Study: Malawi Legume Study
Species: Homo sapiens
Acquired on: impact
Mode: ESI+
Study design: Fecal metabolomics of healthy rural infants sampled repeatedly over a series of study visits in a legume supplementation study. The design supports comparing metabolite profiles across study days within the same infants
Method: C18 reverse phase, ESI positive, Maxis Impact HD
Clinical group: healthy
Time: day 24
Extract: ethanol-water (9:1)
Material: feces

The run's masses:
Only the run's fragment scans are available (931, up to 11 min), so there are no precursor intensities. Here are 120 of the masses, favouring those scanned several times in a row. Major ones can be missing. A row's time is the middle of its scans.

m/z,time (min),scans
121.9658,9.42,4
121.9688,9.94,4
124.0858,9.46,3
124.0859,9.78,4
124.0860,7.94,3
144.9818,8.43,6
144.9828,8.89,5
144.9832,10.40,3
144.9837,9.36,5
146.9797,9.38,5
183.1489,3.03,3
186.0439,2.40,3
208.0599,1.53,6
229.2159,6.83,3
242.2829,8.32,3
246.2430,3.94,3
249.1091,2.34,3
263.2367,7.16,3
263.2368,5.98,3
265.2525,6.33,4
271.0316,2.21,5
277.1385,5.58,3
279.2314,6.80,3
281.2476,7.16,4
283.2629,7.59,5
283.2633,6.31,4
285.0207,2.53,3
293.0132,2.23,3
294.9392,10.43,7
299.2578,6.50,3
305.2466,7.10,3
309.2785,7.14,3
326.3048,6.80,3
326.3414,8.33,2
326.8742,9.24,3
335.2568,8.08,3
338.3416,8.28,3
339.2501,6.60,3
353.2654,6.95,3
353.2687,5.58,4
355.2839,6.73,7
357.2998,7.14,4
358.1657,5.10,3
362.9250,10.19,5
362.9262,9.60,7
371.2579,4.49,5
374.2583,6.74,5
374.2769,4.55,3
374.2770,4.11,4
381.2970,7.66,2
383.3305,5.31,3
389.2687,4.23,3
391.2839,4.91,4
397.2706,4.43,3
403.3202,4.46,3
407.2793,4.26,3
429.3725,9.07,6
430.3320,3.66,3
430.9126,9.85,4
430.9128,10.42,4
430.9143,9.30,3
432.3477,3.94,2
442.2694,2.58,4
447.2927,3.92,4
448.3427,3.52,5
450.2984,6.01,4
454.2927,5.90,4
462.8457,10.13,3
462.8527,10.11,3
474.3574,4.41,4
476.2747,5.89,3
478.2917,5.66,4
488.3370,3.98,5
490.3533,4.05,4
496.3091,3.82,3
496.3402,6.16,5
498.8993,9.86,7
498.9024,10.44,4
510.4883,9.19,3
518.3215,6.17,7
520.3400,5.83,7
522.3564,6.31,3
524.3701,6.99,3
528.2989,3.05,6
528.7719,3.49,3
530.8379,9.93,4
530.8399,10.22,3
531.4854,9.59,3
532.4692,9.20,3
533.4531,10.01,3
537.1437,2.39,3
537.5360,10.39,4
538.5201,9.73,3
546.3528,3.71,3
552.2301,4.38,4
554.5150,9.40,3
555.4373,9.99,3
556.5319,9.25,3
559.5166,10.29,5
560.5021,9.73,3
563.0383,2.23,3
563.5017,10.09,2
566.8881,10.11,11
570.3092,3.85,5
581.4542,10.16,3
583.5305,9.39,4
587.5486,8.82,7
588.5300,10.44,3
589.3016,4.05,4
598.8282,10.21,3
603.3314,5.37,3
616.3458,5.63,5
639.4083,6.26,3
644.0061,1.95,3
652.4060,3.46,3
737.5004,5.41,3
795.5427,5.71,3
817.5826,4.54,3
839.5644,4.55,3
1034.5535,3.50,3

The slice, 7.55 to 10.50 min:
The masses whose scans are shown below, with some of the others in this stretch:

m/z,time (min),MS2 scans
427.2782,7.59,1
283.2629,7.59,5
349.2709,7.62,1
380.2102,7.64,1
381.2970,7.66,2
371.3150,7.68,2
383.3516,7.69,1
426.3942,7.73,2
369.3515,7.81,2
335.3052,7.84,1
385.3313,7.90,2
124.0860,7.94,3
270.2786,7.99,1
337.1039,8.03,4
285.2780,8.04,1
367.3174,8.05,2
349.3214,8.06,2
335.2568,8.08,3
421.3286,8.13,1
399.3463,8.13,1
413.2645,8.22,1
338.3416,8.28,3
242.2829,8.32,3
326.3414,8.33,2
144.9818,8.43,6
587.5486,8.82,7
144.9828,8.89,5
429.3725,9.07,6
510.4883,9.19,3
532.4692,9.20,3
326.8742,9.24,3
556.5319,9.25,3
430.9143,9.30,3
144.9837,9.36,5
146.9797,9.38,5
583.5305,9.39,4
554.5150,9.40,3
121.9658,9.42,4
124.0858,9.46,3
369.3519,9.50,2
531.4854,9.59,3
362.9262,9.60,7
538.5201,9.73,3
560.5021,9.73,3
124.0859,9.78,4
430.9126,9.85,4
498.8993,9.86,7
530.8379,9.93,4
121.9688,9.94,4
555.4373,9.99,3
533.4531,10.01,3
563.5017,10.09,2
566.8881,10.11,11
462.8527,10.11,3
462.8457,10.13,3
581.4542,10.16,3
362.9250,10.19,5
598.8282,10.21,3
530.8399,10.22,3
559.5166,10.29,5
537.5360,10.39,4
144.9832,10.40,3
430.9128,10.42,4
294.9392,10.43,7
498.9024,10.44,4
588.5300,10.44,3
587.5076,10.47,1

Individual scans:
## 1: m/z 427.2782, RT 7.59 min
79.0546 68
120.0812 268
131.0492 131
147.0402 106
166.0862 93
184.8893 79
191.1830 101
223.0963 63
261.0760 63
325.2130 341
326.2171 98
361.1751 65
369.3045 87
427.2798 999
Fragments with one fitting formula: 166.0862 C9H12NO2+, 79.0546 C6H7+.

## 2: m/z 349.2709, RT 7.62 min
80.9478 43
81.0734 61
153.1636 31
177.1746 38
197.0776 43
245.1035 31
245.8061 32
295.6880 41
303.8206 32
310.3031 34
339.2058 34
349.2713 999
Ion formula probably C20H38NaO3+. Another ion of the same compound would help confirm this.

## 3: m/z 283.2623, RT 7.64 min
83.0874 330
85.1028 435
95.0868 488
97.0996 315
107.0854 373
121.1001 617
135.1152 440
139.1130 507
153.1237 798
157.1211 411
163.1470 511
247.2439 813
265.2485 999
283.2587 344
Ion formula C18H35O2+; adduct and structure open. A better scan would help confirm this. Much of the strong signal is not assigned to this ion.

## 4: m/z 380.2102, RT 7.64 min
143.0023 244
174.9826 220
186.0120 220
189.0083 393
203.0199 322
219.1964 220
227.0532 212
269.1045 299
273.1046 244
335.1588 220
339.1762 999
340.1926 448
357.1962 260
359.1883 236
No annotation.

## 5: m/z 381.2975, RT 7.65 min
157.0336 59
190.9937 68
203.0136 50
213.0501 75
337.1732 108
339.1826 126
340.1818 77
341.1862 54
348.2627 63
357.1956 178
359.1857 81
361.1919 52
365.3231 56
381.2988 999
Ion formula C21H42NaO4+; adduct and structure open. Another ion of the same compound would help confirm this.

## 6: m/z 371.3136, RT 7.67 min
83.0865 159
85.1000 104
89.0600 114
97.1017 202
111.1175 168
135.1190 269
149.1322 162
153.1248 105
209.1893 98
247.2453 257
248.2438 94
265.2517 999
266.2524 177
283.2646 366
Ion formula C22H43O4+; adduct and structure open. A better scan would help confirm this.
Assigned peaks: 97.1017 = C7H13+; 111.1175 = C8H15+; 149.1322 = C11H17+; 209.1893 = C14H25O+; 265.2517 = C18H33O+

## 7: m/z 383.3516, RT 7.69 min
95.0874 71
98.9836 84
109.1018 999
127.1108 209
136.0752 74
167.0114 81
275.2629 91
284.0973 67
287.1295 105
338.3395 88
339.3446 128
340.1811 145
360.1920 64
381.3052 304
Ion formula C24H47O3+; adduct and structure open. A better scan would help confirm this.
Assigned peaks: 109.1018 = C8H13+; 127.1108 = C8H15O+

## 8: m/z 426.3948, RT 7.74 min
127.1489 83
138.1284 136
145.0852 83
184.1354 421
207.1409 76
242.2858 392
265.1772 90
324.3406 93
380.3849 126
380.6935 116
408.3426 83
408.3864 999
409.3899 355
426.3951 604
Ion formula C26H52NO3+; adduct and structure open. A better scan would help confirm this.

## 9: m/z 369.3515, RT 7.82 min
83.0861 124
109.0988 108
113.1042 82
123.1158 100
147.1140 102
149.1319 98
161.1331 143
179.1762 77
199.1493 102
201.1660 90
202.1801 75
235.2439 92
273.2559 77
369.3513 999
Ion formula probably C27H45+.

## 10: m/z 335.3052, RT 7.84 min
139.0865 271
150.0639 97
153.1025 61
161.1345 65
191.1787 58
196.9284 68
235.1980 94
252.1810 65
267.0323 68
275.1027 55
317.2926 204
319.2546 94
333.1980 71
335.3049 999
Ion formula probably C21H39N2O+.

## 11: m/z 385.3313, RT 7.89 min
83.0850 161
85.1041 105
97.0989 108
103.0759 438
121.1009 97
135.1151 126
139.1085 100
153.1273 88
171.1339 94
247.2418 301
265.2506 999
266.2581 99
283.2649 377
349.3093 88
Ion formula C23H45O4+; adduct and structure open. A better scan would help confirm this.

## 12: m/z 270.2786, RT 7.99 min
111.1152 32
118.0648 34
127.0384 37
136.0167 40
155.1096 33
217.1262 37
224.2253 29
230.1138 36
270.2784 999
Ion formula probably C17H36NO+. A better scan would help confirm this.

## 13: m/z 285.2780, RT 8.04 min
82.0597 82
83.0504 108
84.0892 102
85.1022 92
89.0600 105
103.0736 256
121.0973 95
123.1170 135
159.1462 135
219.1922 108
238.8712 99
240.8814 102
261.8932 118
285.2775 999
Ion formula C18H37O2+; adduct and structure open. A better scan would help confirm this.

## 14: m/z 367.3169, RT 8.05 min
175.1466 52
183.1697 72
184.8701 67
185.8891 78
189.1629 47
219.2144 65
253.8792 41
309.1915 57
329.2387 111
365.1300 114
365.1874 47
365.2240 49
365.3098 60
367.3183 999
Ion formula probably C21H44NaO3+. A better scan would help confirm this.

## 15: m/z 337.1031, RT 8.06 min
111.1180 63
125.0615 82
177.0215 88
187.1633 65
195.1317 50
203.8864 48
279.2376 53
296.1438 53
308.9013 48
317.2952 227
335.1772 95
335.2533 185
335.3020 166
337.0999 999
No annotation.

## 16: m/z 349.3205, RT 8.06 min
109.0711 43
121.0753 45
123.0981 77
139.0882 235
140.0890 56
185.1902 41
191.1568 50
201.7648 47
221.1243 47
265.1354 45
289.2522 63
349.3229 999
Ion formula probably C22H41N2O+. A better scan would help confirm this.

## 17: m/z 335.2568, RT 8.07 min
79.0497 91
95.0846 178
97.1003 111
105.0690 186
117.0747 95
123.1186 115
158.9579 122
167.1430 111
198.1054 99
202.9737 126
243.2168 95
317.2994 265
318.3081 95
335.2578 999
Ion formula probably C21H35O3+. A better scan would help confirm this.

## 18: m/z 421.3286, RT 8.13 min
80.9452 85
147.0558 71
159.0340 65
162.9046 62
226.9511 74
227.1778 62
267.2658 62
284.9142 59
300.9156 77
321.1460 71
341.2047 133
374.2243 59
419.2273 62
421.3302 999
Ion formula probably C24H46NaO4+. Another ion of the same compound would help confirm this.

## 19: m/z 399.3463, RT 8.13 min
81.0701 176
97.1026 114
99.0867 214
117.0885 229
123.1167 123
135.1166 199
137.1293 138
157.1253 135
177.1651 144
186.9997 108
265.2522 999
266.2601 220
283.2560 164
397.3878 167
Ion formula C24H47O4+; adduct and structure open. Class: Fatty Acyls.
Assigned peaks: 81.0701 = C6H9+; 123.1167 = C9H15+; 135.1166 = C10H15+; 265.2522 = C18H33O+
Possible structures for C24H46O4 [M+H]+ (probability): 2,2-bis(hydroxymethyl)butyl (Z)-octadec-9-enoate, CCCCCCCCC=CCCCCCCCC(=O)OCC(CC)(CO)CO, p=0.19; butyl 12-acetyloxyoctadecanoate, CCCCCCC(CCCCCCCCCCC(=O)OCCCC)OC(C)=O, p=0.06; 1-(2-hydroxypropoxy)propan-2-yl (Z)-octadec-9-enoate, CCCCCCCCC=CCCCCCCCC(=O)OC(C)COCC(C)O, p=0.04; propan-2-yl 12-propanoyloxyoctadecanoate, CCCCCCC(CCCCCCCCCCC(=O)OC(C)C)OC(=O)CC, p=0.03; other, p=0.68

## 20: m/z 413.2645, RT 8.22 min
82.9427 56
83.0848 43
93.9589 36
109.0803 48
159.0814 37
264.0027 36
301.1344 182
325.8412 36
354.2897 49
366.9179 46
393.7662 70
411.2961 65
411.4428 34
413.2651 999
Ion formula probably C24H38NaO4+. A better scan would help confirm this.

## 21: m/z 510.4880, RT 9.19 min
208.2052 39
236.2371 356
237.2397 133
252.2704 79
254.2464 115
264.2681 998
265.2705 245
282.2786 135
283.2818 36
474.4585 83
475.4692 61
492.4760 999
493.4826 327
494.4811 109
Cer 32:1;O2, C32H63NO3, [M+H]+; ceramide by its class-specific fragments.
Assigned peaks: 236.2371 = C16H30N+; 264.2681 = C18H34N+; 282.2786 = C18H36NO+; 492.4760 = C32H62NO2+

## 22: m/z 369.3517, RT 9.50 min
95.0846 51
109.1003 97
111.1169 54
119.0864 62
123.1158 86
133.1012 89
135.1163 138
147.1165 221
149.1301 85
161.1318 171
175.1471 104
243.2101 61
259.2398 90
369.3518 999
Ion formula C27H45+; adduct and structure open. Class: Steroids and steroid derivatives.
Assigned peaks: 95.0846 = C7H11+; 109.1003 = C8H13+; 111.1169 = C8H15+; 119.0864 = C9H11+; 123.1158 = C9H15+; 133.1012 = C10H13+; 135.1163 = C10H15+; 147.1165 = C11H15+; 161.1318 = C12H17+; 175.1471 = C13H19+; 243.2101 = C18H27+; 369.3518 = C27H45+ (precursor)

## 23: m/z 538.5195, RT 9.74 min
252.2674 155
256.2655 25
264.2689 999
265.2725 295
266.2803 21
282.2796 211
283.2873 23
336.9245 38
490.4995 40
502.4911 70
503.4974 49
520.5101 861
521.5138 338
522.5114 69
The fragments point to ceramide: Cer 18:1;O2/16:0, C34H67NO3, [M+H]+.
Assigned peaks: 252.2674 = C17H34N+; 264.2689 = C18H34N+; 282.2796 = C18H36NO+

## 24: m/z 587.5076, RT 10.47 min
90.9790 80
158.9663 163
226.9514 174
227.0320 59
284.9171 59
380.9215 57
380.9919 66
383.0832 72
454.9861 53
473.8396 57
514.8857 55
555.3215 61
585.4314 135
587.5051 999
Likely inorganic or metal-containing ion.

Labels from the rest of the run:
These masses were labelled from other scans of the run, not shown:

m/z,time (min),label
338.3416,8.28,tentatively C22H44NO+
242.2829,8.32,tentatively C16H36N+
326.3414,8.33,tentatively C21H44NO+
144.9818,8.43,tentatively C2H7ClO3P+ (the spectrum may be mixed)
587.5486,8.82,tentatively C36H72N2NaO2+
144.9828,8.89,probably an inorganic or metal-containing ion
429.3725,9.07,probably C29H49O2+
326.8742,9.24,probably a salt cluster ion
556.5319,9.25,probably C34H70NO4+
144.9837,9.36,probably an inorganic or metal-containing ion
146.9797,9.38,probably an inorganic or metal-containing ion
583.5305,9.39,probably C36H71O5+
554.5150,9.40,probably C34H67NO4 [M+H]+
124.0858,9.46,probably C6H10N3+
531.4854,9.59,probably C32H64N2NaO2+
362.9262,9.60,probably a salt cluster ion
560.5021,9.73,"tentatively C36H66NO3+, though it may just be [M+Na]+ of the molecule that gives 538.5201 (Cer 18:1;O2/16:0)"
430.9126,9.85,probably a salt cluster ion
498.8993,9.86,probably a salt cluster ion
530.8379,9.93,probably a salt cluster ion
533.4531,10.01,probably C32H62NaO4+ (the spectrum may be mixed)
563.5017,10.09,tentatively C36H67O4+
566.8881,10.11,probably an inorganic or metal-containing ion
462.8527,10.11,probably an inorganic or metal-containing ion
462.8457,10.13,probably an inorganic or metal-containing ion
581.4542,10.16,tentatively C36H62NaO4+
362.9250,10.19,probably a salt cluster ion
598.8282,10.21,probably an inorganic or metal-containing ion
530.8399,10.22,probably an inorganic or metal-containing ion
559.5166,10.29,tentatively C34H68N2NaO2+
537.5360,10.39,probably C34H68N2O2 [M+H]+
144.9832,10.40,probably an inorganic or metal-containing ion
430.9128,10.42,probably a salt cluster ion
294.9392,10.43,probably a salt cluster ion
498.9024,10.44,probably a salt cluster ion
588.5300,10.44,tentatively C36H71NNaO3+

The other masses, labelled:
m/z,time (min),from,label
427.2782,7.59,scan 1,unlabelled
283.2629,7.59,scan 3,probably C18H35O2+ (the spectrum may be mixed)
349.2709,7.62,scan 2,tentatively C20H38NaO3+
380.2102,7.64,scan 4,unlabelled
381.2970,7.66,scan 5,probably C21H42NaO4+
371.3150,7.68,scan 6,probably C22H43O4+
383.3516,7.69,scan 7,probably C24H47O3+
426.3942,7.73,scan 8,probably C26H52NO3+
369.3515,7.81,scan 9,tentatively C27H45+
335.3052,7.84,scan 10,tentatively C21H39N2O+
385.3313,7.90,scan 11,probably C23H45O4+
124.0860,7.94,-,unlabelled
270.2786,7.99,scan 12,tentatively C17H36NO+
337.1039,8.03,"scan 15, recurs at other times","unlabelled (perhaps background, or a peak's tail)"
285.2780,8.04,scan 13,probably C18H37O2+
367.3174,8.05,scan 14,tentatively C21H44NaO3+
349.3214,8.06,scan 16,tentatively C22H41N2O+
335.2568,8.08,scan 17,tentatively C21H35O3+
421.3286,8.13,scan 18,tentatively C24H46NaO4+
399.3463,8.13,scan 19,C24H47O4+
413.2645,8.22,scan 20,tentatively C24H38NaO4+
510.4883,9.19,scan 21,"Cer 32:1;O2, C32H63NO3 [M+H]+"
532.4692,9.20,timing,probably [M+Na]+ of the molecule that gives 510.4883 (Cer 32:1;O2)
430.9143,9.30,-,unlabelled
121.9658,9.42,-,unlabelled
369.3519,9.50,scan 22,C27H45+
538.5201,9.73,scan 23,"Cer 18:1;O2/16:0, C34H67NO3 [M+H]+"
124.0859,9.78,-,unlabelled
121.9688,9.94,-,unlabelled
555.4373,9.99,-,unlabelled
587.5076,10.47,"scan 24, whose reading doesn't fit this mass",unlabelled

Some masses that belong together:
- At 9.19 min, 2 masses probably come from one molecule, Cer 32:1;O2 (C32H63NO3): 510.4883 [M+H]+ and 532.4692 [M+Na]+.